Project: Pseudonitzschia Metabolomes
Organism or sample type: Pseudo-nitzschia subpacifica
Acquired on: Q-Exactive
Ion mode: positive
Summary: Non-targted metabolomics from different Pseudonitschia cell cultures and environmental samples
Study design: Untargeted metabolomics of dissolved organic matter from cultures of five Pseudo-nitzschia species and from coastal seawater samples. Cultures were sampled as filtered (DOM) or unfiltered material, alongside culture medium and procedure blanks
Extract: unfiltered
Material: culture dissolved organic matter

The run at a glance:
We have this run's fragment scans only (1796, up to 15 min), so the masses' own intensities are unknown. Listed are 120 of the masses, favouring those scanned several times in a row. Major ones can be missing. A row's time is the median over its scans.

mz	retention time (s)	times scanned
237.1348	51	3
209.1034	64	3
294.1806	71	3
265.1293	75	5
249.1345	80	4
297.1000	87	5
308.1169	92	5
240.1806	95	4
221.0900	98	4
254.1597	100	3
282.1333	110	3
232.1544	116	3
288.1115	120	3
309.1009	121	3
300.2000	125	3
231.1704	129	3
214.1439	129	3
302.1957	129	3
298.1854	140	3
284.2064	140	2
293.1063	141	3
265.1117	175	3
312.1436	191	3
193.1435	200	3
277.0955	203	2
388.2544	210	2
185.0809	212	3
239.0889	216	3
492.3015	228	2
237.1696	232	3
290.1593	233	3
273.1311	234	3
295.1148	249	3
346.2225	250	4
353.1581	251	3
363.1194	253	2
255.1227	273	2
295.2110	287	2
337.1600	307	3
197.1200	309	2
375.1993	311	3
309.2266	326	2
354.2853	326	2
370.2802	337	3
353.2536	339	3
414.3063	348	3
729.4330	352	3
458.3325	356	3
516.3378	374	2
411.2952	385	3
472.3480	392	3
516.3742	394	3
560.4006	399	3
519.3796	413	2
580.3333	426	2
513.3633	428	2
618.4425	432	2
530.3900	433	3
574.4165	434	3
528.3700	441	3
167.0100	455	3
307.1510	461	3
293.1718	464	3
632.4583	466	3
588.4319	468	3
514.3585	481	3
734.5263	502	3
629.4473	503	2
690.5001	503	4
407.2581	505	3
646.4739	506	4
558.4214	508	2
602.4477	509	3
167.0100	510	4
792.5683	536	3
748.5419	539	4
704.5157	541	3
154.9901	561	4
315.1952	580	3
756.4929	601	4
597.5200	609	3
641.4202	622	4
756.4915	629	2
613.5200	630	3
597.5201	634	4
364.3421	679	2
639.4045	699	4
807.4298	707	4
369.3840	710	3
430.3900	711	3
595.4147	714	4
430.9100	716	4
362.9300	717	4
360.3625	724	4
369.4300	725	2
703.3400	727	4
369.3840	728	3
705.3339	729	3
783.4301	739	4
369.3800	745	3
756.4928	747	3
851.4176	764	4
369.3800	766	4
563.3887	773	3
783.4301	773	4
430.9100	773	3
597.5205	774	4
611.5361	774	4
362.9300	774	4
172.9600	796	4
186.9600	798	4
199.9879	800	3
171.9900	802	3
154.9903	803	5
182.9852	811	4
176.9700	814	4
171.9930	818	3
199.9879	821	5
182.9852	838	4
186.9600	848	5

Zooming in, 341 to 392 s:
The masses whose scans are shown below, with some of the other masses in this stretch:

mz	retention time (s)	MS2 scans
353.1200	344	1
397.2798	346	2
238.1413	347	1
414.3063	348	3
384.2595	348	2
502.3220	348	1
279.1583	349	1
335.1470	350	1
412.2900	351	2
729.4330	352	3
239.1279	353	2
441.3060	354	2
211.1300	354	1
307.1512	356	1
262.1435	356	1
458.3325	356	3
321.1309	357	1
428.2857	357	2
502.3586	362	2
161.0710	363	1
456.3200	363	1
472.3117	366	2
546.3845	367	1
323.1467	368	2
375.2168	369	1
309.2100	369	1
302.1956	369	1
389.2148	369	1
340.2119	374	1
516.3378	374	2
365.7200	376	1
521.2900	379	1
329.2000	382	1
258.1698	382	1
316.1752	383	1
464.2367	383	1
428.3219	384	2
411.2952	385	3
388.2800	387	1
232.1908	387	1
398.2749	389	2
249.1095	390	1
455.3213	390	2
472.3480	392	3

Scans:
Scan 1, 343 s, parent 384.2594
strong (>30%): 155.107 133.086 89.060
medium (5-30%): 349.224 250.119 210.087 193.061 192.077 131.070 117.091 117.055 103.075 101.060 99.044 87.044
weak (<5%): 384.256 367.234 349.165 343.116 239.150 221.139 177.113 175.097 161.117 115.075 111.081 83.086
Ion C17H38NO8+, likely [M+NH4]+ of C17H34O8; structure open.
Assigned peaks:
  m/z 384.256 precursor
  m/z 239.150 C10H23O6+ (loss of C7H15NO2)
  m/z 221.139 C10H21O5+ (loss of C7H17NO3)
  m/z 177.113 C8H17O4+
  m/z 155.107 C9H15O2+
  m/z 133.086 C6H13O3+
  m/z 131.070 C6H11O3+
  m/z 117.091 C6H13O2+
  m/z 117.055 C5H9O3+
  m/z 103.075 C5H11O2+
  m/z 101.060 C5H9O2+
  m/z 99.044 C5H7O2+
  m/z 89.060 C4H9O2+
  m/z 87.044 C4H7O2+
Possible structures for C17H34O8 [M+NH4]+ (probability):
  CCCCOC(=O)CCOCCOCCOCCOCCOCCO (0.14)
  not listed (0.86)

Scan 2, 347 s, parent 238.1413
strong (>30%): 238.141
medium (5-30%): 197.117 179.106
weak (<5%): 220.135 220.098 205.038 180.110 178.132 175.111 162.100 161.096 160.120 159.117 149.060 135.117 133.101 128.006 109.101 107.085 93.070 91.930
Ion C11H21NNaO3+, likely [M+Na]+ of C11H21NO3; structure open. Another ion of the same compound would help confirm this.
Assigned peaks:
  m/z 238.141 precursor
  m/z 197.117 C11H17O3+
  m/z 179.106 C11H15O2+
  m/z 161.096 C11H13O+
  m/z 135.117 C10H15+
  m/z 133.101 C10H13+
  m/z 109.101 C8H13+ (loss of C3H8NNaO3)
  m/z 107.085 C8H11+
  m/z 93.070 C7H9+

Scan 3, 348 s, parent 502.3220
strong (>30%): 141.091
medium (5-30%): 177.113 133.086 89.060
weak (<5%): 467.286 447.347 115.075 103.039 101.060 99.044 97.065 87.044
Ion C22H48NO11+, likely [M+NH4]+ of C22H44O11; structure open.
Assigned peaks:
  m/z 177.113 C8H17O4+
  m/z 141.091 C8H13O2+
  m/z 133.086 C6H13O3+
  m/z 101.060 C5H9O2+
  m/z 99.044 C5H7O2+
  m/z 89.060 C4H9O2+
  m/z 87.044 C4H7O2+

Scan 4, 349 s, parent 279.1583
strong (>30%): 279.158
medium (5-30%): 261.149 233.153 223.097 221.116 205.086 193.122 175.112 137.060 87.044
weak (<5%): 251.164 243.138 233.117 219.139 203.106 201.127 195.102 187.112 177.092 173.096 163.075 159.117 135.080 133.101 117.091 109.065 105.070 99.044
The ion is C16H23O4+.
Assigned peaks:
  m/z 279.158 precursor
  m/z 261.149 C16H21O3+ (loss of H2O)
  m/z 251.164 C15H23O3+ (loss of CO)
  m/z 243.138 C16H19O2+ (loss of 2 H2O)
  m/z 233.153 C15H21O2+ (loss of CH2O2)
  m/z 233.117 C14H17O3+ (loss of C2H6O)
  m/z 223.097 C12H15O4+ (loss of C4H8)
  m/z 219.139 C14H19O2+ (loss of C2H4O2)
  m/z 205.086 C12H13O3+ (loss of C4H10O)
  m/z 203.106 C13H15O2+ (loss of C3H8O2)
  m/z 201.127 C14H17O+ (loss of C2H6O3)
  m/z 195.102 C11H15O3+ (loss of C5H8O)
  m/z 193.122 C12H17O2+ (loss of C4H6O2)
  m/z 187.112 C13H15O+ (loss of C3H8O3)
  m/z 177.092 C11H13O2+ (loss of C5H10O2)
  m/z 175.112 C12H15O+ (loss of C4H8O3)
  m/z 173.096 C12H13O+ (loss of C4H10O3)
  m/z 163.075 C10H11O2+ (loss of C6H12O2)
  m/z 159.117 C12H15+ (loss of C4H8O4)
  m/z 137.060 C8H9O2+ (loss of C8H14O2)
  m/z 135.080 C9H11O+ (loss of C7H12O3)
  m/z 133.101 C10H13+ (loss of C6H10O4)
  m/z 117.091 C6H13O2+ (loss of C10H10O2)
  m/z 109.065 C7H9O+ (loss of C9H14O3)
  m/z 105.070 C8H9+ (loss of C8H14O4)
  m/z 99.044 C5H7O2+ (loss of C11H16O2)
  m/z 87.044 C4H7O2+ (loss of C12H16O2)

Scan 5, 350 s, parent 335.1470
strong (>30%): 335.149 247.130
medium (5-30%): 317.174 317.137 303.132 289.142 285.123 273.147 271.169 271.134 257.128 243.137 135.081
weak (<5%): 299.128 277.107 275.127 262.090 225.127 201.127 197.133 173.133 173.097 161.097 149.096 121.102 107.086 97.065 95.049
Ion C16H24NaO6+, likely [M+Na]+ of C16H24O6; structure open.
Assigned peaks:
  m/z 335.149 precursor
  m/z 289.142 C15H22NaO4+ (loss of CH2O2)
  m/z 275.127 C16H19O4+
  m/z 273.147 C15H22NaO3+ (loss of CH2O3)
  m/z 247.130 C13H20NaO3+ (loss of C3H4O3)
  m/z 243.137 C16H19O2+
  m/z 201.127 C14H17O+
  m/z 197.133 C15H17+
  m/z 173.133 C13H17+ (loss of C3H7NaO6)
  m/z 173.097 C12H13O+
  m/z 161.097 C11H13O+ (loss of C5H11NaO5)
  m/z 149.096 C10H13O+ (loss of C6H11NaO5)
  m/z 135.081 C9H11O+
  m/z 121.102 C9H13+
  m/z 107.086 C8H11+
  m/z 97.065 C6H9O+
  m/z 95.049 C6H7O+

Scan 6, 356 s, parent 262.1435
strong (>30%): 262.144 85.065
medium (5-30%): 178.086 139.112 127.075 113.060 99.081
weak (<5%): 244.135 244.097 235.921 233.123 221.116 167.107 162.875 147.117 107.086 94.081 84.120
The ion is C15H20NO3+.
Assigned peaks:
  m/z 262.144 precursor
  m/z 178.086 C10H12NO2+ (loss of C5H8O)
  m/z 139.112 C9H15O+ (loss of C6H5NO2)
  m/z 127.075 C7H11O2+ (loss of C8H9NO)
  m/z 113.060 C6H9O2+ (loss of C9H11NO)
  m/z 99.081 C6H11O+ (loss of C9H9NO2)
  m/z 85.065 C5H9O+ (loss of C10H11NO2)

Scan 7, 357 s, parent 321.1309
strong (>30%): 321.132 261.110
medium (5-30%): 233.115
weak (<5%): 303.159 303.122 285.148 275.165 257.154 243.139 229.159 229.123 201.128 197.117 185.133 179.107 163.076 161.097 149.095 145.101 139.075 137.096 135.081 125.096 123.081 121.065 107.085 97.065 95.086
Ion C15H22NaO6+, likely [M+Na]+ of C15H22O6; structure open.
Assigned peaks:
  m/z 321.132 precursor
  m/z 261.110 C13H18NaO4+ (loss of C2H4O2)
  m/z 233.115 C12H18NaO3+ (loss of C3H4O3)
  m/z 229.123 C15H17O2+
  m/z 179.107 C11H15O2+ (loss of C4H7NaO4)
  m/z 163.076 C10H11O2+ (loss of C5H11NaO4)
  m/z 161.097 C11H13O+ (loss of C4H9NaO5)
  m/z 145.101 C11H13+ (loss of C4H9NaO6)
  m/z 137.096 C9H13O+ (loss of C6H9NaO5)
  m/z 125.096 C8H13O+ (loss of C7H9NaO5)
  m/z 123.081 C8H11O+ (loss of C7H11NaO5)
  m/z 121.065 C8H9O+
  m/z 107.085 C8H11+
  m/z 97.065 C6H9O+
  m/z 95.086 C7H11+

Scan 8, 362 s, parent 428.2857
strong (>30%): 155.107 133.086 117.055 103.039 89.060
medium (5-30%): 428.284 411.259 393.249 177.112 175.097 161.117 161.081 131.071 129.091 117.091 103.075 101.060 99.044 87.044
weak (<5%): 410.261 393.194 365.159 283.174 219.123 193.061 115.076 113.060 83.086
Ion C19H42NO9+, likely [M+NH4]+ of C19H38O9; structure open.
Assigned peaks:
  m/z 428.284 precursor
  m/z 411.259 C19H39O9+ (loss of NH3)
  m/z 393.249 C19H37O8+ (loss of H2O + NH3)
  m/z 177.112 C8H17O4+
  m/z 175.097 C8H15O4+
  m/z 161.117 C8H17O3+
  m/z 161.081 C7H13O4+
  m/z 155.107 C9H15O2+
  m/z 133.086 C6H13O3+
  m/z 131.071 C6H11O3+
  m/z 129.091 C7H13O2+
  m/z 117.091 C6H13O2+
  m/z 117.055 C5H9O3+
  m/z 103.075 C5H11O2+
  m/z 103.039 C4H7O3+
  m/z 101.060 C5H9O2+
  m/z 99.044 C5H7O2+
  m/z 89.060 C4H9O2+
  m/z 87.044 C4H7O2+

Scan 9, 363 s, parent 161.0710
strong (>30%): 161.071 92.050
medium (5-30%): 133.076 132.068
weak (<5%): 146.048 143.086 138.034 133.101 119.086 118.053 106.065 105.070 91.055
Ion C9H9N2O+, likely [M+H]+ of C9H8N2O; structure open.
Assigned peaks:
  m/z 161.071 precursor
  m/z 133.076 C8H9N2+ (loss of CO)
  m/z 132.068 C8H8N2+•
  m/z 118.053 C7H6N2+•
  m/z 106.065 C7H8N+ (loss of C2HNO)
  m/z 105.070 C8H9+ (loss of CN2O)
  m/z 92.050 C6H6N+ (loss of C3H3NO)

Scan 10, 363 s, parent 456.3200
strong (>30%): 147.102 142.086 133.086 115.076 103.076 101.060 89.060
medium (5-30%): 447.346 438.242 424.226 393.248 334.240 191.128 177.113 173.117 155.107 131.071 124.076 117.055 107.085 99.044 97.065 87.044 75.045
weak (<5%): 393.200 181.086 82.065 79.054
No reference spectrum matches. Formula: undetermined. By mass alone: 173.117 C9H17O3+, 155.107 C9H15O2+, 147.102 C7H15O3+, 142.086 C7H12NO2+, 133.086 C6H13O3+, 131.071 C6H11O3+, 124.076 C7H10NO+, 117.055 C5H9O3+, 115.076 C6H11O2+, 107.085 C8H11+, 103.076 C5H11O2+, 101.060 C5H9O2+, 99.044 C5H7O2+, 97.065 C6H9O+, 89.060 C4H9O2+, 87.044 C4H7O2+.

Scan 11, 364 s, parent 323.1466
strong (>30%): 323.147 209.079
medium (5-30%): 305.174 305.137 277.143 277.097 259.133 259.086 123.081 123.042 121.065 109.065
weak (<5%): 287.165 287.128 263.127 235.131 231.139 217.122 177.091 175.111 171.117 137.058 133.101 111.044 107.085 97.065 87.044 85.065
The ion is C15H24NaO6+.
Assigned peaks:
  m/z 323.147 precursor
  m/z 305.137 C15H22NaO5+ (loss of H2O)
  m/z 235.131 C12H20NaO3+ (loss of C3H4O3)
  m/z 231.139 C15H19O2+
  m/z 217.122 C14H17O2+
  m/z 209.079 C9H14NaO4+ (loss of C6H10O2)
  m/z 177.091 C11H13O2+
  m/z 175.111 C12H15O+
  m/z 171.117 C13H15+
  m/z 137.058 C6H10NaO2+ (loss of C9H14O4)
  m/z 133.101 C10H13+ (loss of C5H11NaO6)
  m/z 123.081 C8H11O+
  m/z 123.042 C5H8NaO2+
  m/z 121.065 C8H9O+
  m/z 111.044 C6H7O2+
  m/z 109.065 C7H9O+
  m/z 107.085 C8H11+
  m/z 97.065 C6H9O+
  m/z 87.044 C4H7O2+
  m/z 85.065 C5H9O+

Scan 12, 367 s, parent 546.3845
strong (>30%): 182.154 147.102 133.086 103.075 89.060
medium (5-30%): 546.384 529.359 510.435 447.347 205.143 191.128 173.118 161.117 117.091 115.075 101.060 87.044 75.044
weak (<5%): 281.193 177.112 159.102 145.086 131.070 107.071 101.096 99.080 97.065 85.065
The ion is C25H56NO11+. Likely class: Organooxygen compounds.
Assigned peaks:
  m/z 546.384 precursor
  m/z 529.359 C25H53O11+ (loss of NH3)
  m/z 205.143 C10H21O4+
  m/z 191.128 C9H19O4+
  m/z 182.154 C11H20NO+
  m/z 177.112 C8H17O4+
  m/z 173.118 C9H17O3+
  m/z 161.117 C8H17O3+
  m/z 147.102 C7H15O3+
  m/z 133.086 C6H13O3+
  m/z 117.091 C6H13O2+
  m/z 115.075 C6H11O2+
  m/z 107.071 C4H11O3+
  m/z 103.075 C5H11O2+
  m/z 101.060 C5H9O2+
  m/z 99.080 C6H11O+
  m/z 89.060 C4H9O2+
  m/z 87.044 C4H7O2+
  m/z 75.044 C3H7O2+

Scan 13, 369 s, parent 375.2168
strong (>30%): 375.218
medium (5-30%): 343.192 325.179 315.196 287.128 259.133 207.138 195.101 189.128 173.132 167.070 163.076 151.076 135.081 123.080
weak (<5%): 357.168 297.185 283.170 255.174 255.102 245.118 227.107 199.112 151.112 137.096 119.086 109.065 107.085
The ion is C22H31O5+. Likely class: Prenol lipids.
Assigned peaks:
  m/z 375.218 precursor
  m/z 315.196 C20H27O3+ (loss of C2H4O2)
  m/z 297.185 C20H25O2+ (loss of C2H6O3)
  m/z 287.128 C17H19O4+ (loss of C5H12O)
  m/z 283.170 C19H23O2+ (loss of C3H8O3)
  m/z 259.133 C16H19O3+ (loss of C6H12O2)
  m/z 255.174 C18H23O+ (loss of C4H8O4)
  m/z 245.118 C15H17O3+ (loss of C7H14O2)
  m/z 227.107 C15H15O2+ (loss of C7H16O3)
  m/z 207.138 C13H19O2+ (loss of C9H12O3)
  m/z 199.112 C14H15O+ (loss of C8H16O4)
  m/z 195.101 C11H15O3+ (loss of C11H16O2)
  m/z 189.128 C13H17O+ (loss of C9H14O4)
  m/z 173.132 C13H17+
  m/z 167.070 C9H11O3+
  m/z 163.076 C10H11O2+
  m/z 151.112 C10H15O+
  m/z 151.076 C9H11O2+
  m/z 137.096 C9H13O+
  m/z 135.081 C9H11O+
  m/z 123.080 C8H11O+
  m/z 119.086 C9H11+
  m/z 109.065 C7H9O+
  m/z 107.085 C8H11+
Possible structures (probability):
  COC1=CC(C)C2CC3OC(=O)CC4C(C)=C(OC)CC(C2(C)C1=O)C34C as [M+H]+ (0.20)
  Nigakilactone B, COC1=CC(C)C2CC3OC(=O)CC4C(C)C(OC)C(O)C(C2(C)C1=O)C34C as [M+H-H2O]+ (0.13)
  not listed (0.67)

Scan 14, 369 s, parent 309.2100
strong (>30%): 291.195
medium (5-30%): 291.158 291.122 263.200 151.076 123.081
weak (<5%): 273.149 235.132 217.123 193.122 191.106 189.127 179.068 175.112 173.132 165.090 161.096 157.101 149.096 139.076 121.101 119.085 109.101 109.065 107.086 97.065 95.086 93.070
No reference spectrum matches. Formula: undetermined.

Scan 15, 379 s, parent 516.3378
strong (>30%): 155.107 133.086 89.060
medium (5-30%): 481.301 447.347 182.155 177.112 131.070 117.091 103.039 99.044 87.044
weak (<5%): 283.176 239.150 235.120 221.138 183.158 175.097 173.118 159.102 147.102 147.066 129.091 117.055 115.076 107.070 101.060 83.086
Ion C23H50NO11+, likely [M+NH4]+ of C23H46O11; structure open.
Assigned peaks:
  m/z 481.301 C23H45O10+ (loss of H2O + NH3)
  m/z 182.155 C11H20NO+
  m/z 177.112 C8H17O4+
  m/z 155.107 C9H15O2+
  m/z 133.086 C6H13O3+
  m/z 131.070 C6H11O3+
  m/z 117.091 C6H13O2+
  m/z 103.039 C4H7O3+
  m/z 99.044 C5H7O2+
  m/z 89.060 C4H9O2+
  m/z 87.044 C4H7O2+
Possible structures for C23H46O11 [M+NH4]+ (probability):
  C=CCOCCOCCOCCOCCOCCOCCOCCOCCOCCOCCO (0.22)
  not listed (0.78)

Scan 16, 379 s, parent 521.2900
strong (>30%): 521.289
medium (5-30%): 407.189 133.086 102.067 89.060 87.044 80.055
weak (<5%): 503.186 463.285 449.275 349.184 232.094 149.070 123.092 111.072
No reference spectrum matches. Formula: undetermined. By mass alone: 133.086 C6H13O3+, 123.092 C7H11N2+, 89.060 C4H9O2+, 87.044 C4H7O2+.

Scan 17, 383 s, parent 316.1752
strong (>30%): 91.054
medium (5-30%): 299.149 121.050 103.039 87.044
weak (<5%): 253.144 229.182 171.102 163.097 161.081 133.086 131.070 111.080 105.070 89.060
Ion C15H26NO6+, likely [M+NH4]+ of C15H22O6; structure open. Likely class: Benzene and substituted derivatives.
Assigned peaks:
  m/z 299.149 C15H23O6+ (loss of NH3)
  m/z 121.050 C4H9O4+ (loss of C11H17NO2)
  m/z 103.039 C4H7O3+
  m/z 91.054 C7H7+
  m/z 87.044 C4H7O2+
Possible structures for C15H22O6 [M+NH4]+ (probability):
  benzyl 2-[2-[2-(2-hydroxyethoxy)ethoxy]ethoxy]acetate, O=C(COCCOCCOCCO)OCc1ccccc1 (0.18)
  2-[2-[2-(2-phenylmethoxyethoxy)ethoxy]ethoxy]acetic acid, O=C(O)COCCOCCOCCOCc1ccccc1 (0.18)
  not listed (0.64)

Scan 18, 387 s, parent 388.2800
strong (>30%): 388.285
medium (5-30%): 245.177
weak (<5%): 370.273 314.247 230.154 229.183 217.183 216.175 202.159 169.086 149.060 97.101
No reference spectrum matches. Formula candidates: C19H38N3O5+, score 0.18.

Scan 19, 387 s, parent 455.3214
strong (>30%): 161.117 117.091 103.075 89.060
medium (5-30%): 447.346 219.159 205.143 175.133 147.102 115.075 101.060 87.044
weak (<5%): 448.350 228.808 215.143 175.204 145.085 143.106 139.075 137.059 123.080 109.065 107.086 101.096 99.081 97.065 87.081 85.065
Ion C22H47O9+, likely [M+H]+ of C22H46O9; structure open. Likely class: Organooxygen compounds.
Assigned peaks:
  m/z 219.159 C11H23O4+
  m/z 205.143 C10H21O4+
  m/z 175.133 C9H19O3+
  m/z 161.117 C8H17O3+
  m/z 147.102 C7H15O3+
  m/z 117.091 C6H13O2+
  m/z 115.075 C6H11O2+
  m/z 103.075 C5H11O2+
  m/z 101.060 C5H9O2+
  m/z 89.060 C4H9O2+
  m/z 87.044 C4H7O2+
Possible structures for C22H46O9 [M+H]+ (probability):
  OCCCOCCCOCCCOCCCOCCCOCCCOCCOCCO (in silico) (0.06)
  CC(CO)OCC(C)OCC(C)OCC(C)OCC(C)OCC(C)OCCOCCO (in silico) (0.05)
  not listed (0.89)

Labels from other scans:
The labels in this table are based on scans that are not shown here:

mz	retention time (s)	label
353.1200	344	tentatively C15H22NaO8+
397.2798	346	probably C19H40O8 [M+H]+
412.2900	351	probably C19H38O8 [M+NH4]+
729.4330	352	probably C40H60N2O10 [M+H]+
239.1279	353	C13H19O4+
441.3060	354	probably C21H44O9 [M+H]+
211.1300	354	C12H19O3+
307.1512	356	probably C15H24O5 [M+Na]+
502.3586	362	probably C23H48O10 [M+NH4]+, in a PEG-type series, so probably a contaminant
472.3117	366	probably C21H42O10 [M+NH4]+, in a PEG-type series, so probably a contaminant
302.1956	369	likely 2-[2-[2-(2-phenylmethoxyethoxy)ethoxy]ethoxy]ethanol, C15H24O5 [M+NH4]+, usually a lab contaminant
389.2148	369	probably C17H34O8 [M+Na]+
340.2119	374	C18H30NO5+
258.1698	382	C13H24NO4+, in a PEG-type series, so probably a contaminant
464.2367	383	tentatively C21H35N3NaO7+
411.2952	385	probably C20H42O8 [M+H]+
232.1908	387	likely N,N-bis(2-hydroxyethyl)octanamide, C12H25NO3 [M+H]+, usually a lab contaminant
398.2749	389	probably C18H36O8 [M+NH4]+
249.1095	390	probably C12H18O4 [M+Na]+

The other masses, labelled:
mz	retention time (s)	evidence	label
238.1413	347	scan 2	probably C11H21NO3 [M+Na]+
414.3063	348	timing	probably [M+NH4]+ of the molecule that gives 397.2798 (C19H40O8)
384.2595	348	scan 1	probably C17H34O8 [M+NH4]+, in a PEG-type series, so probably a contaminant
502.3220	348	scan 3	probably C22H44O11 [M+NH4]+
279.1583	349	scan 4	C16H23O4+
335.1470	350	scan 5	probably C16H24O6 [M+Na]+
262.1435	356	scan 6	C15H20NO3+
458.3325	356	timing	probably [M+NH4]+ of the molecule that gives 441.3060 (C21H44O9)
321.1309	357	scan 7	probably C15H22O6 [M+Na]+
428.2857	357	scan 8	probably C19H38O9 [M+NH4]+, in a PEG-type series, so probably a contaminant
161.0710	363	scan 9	probably C9H8N2O [M+H]+
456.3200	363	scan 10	unlabelled
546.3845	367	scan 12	C25H56NO11+, in a PEG-type series, so probably a contaminant
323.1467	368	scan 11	C15H24NaO6+
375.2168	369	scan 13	C22H31O5+
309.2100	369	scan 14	unlabelled
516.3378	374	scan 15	probably C23H46O11 [M+NH4]+, in a PEG-type series, so probably a contaminant
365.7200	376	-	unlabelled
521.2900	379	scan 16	unlabelled
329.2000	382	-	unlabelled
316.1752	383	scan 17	probably C15H22O6 [M+NH4]+
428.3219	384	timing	probably [M+NH4]+ of the molecule that gives 411.2952 (C20H42O8)
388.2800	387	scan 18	unlabelled
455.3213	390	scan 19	probably C22H46O9 [M+H]+
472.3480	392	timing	probably [M+NH4]+ of the molecule that gives 455.3213 (C22H46O9)

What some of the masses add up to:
- At 346 s, 2 masses probably come from one molecule, C19H40O8: 397.2798 [M+H]+ and 414.3063 [M+NH4]+.
- At 354 s, 2 masses probably come from one molecule, C21H44O9: 441.3060 [M+H]+ and 458.3325 [M+NH4]+.
- At 385 s, 2 masses probably come from one molecule, C20H42O8: 411.2952 [M+H]+ and 428.3219 [M+NH4]+.
- At 390 s, 2 masses probably come from one molecule, C22H46O9: 455.3213 [M+H]+ and 472.3480 [M+NH4]+.